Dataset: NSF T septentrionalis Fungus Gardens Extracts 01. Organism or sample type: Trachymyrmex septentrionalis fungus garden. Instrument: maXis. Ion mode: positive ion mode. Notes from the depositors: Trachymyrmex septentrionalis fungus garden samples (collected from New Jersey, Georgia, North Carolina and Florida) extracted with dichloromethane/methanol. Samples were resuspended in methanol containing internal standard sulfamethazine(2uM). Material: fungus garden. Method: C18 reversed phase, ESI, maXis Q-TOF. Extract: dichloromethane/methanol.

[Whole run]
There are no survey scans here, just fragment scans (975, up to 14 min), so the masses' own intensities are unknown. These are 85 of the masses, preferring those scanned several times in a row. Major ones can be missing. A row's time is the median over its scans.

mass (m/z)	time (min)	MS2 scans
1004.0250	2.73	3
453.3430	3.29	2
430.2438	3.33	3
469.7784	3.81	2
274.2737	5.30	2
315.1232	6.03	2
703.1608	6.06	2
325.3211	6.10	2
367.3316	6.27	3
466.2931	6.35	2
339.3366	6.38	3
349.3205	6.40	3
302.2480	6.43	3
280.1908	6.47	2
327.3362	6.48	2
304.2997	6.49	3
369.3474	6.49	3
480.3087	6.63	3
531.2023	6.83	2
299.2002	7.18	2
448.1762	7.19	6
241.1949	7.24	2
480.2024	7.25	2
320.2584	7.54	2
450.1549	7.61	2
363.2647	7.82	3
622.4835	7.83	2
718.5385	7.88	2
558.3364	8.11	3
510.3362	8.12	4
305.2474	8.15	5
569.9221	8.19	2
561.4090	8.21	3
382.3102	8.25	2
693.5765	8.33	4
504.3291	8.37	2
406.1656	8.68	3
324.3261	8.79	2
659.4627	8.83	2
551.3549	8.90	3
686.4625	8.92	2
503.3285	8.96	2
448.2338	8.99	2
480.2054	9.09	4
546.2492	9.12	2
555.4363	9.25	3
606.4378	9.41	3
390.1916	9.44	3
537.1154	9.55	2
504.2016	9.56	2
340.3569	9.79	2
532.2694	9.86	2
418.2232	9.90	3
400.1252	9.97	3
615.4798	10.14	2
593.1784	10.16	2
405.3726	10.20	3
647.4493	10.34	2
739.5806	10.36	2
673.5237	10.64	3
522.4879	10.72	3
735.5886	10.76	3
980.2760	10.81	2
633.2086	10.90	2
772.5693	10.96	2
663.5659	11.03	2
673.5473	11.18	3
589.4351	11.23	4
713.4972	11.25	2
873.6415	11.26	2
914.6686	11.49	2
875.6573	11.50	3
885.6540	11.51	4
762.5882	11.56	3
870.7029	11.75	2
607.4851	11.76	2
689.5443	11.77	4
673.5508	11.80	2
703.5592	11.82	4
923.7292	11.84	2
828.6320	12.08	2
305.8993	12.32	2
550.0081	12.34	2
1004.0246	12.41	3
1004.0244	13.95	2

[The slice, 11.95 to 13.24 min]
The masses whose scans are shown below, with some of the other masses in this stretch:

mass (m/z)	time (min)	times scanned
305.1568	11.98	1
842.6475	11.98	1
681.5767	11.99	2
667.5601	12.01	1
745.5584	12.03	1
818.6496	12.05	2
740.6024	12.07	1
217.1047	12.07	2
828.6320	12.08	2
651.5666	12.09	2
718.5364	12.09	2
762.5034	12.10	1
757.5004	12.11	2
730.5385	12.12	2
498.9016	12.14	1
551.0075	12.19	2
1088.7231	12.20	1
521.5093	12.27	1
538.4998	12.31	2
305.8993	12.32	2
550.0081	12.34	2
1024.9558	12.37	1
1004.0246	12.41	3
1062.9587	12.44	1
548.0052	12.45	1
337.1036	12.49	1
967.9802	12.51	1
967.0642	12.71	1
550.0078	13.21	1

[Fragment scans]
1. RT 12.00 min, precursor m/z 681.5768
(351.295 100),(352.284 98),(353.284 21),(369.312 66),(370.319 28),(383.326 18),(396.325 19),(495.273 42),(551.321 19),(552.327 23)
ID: Ion formula probably C40H77N2O6+.

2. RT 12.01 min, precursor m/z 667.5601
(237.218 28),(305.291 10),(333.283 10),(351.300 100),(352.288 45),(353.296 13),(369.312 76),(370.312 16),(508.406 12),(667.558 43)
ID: Ion C39H75N2O6+, likely [M+H]+ of C39H74N2O6; structure open. This scan alone may not settle the call.
Peaks: m/z 667.558 precursor | m/z 369.312 C21H41N2O3+ | m/z 353.296 C24H37N2+ | m/z 352.288 C24H36N2+• | m/z 351.300 C21H39N2O2+

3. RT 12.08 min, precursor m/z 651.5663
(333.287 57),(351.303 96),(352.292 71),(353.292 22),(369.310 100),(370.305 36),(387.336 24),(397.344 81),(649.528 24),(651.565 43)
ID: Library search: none. Candidate ion formulas, none certain: C39H75N2O5+ 0.88. Top candidate: [M+H]+ of C39H74N2O5. Assuming C39H75N2O5+: assigned product ions: 397.344 C23H45N2O3+, 369.310 C21H41N2O3+, 351.303 C26H39+.

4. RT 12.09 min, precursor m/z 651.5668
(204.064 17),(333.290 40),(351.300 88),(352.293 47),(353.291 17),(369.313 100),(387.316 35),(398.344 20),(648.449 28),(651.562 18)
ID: Composition C39H75N2O5+; not identified further. This scan alone may not settle the call.

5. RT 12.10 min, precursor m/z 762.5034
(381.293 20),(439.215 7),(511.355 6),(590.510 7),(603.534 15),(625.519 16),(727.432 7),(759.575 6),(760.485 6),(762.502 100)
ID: Likely the lipid PE 36:4 (C41H74NO8P, [M+Na]+).

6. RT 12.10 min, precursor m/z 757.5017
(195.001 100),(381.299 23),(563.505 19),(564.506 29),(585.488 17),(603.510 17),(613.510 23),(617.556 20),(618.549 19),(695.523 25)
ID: Composition C39H75NaO10P+; not identified further. This scan alone may not settle the call.

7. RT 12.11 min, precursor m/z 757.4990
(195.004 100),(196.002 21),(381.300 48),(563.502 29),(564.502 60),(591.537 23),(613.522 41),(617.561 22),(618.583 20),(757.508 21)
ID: Ion formula probably C39H75NaO10P+.

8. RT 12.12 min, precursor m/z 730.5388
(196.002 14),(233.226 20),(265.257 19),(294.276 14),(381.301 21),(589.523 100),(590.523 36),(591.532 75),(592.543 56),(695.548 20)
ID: Composition C40H77NO8P+; not identified further.

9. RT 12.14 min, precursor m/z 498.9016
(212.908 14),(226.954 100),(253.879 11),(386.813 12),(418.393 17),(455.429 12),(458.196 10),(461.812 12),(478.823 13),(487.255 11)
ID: Reads as salt cluster ion.

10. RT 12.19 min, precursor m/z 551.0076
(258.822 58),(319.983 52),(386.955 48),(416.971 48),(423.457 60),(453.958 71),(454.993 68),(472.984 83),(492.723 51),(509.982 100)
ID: Reads as inorganic or metal-containing ion.

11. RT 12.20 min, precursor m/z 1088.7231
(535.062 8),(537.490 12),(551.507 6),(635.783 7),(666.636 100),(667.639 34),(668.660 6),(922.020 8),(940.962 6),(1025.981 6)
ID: Ion formula probably C54H107NO18P+.
Chance of each structure for C54H106NO18P [M+H]+: MIPC t18:0/24:0, CCCCCCCCCCCCCCCCCCCCCCC(O)C(=O)NC(COP(=O)(O)OC1C(O)C(O)C(O)C(O)C1OC1OC(CO)C(O)C(O)C1O)C(O)C(O)CCCCCCCCCCCCCC (29%) | MIPC t20:0/22:0, CCCCCCCCCCCCCCCCCCCCC(O)C(=O)NC(COP(=O)(O)OC1C(O)C(O)C(O)C(O)C1OC1OC(CO)C(O)C(O)C1O)C(O)C(O)CCCCCCCCCCCCCCCC (14%) | not listed (57%)
Peaks: m/z 666.636 C42H84NO4+

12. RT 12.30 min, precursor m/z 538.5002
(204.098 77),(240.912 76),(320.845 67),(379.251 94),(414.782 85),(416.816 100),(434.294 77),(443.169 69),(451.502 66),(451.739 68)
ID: Reads as inorganic or metal-containing ion.

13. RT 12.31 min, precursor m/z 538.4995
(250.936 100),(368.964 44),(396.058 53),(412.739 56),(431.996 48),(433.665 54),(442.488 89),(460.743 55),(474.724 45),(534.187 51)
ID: Reads as inorganic or metal-containing ion.

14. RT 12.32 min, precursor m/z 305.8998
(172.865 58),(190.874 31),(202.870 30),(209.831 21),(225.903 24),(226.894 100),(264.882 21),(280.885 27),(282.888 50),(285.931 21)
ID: Reads as inorganic or metal-containing ion.

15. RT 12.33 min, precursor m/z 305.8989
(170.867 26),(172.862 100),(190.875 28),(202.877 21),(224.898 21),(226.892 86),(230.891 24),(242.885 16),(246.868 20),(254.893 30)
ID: Reads as inorganic or metal-containing ion.

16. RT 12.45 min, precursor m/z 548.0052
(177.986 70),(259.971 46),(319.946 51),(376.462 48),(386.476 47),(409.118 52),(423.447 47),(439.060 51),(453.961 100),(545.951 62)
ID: Reads as inorganic or metal-containing ion.

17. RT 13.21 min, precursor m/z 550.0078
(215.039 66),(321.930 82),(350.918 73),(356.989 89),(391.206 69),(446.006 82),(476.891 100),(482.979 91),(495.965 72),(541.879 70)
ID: Reads as inorganic or metal-containing ion.

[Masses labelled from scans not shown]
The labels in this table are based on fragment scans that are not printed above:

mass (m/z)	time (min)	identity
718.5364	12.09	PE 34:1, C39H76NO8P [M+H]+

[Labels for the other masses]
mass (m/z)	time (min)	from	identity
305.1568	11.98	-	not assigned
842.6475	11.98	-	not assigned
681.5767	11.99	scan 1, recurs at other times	tentatively C40H77N2O6+ (perhaps background, or a peak's tail)
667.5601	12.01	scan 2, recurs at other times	probably C39H74N2O6 [M+H]+ (perhaps background, or a peak's tail)
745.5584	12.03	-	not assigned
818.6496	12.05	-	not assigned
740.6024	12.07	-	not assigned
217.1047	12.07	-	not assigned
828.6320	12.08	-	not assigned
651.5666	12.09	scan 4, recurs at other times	probably C39H75N2O5+ (perhaps background, or a peak's tail)
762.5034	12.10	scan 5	likely PE 36:4, C41H74NO8P [M+Na]+
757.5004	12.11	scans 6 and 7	probably C39H75NaO10P+
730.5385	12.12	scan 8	probably C40H77NO8P+
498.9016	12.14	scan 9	probably a salt cluster ion
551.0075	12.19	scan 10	probably an inorganic or metal-containing ion
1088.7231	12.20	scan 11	tentatively C54H107NO18P+
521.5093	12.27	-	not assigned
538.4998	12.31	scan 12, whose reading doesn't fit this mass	not assigned
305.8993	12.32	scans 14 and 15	probably an inorganic or metal-containing ion
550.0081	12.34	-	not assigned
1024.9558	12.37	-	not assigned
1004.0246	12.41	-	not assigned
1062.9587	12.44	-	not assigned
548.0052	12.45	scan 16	probably an inorganic or metal-containing ion
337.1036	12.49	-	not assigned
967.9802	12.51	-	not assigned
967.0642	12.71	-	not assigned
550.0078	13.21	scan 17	probably an inorganic or metal-containing ion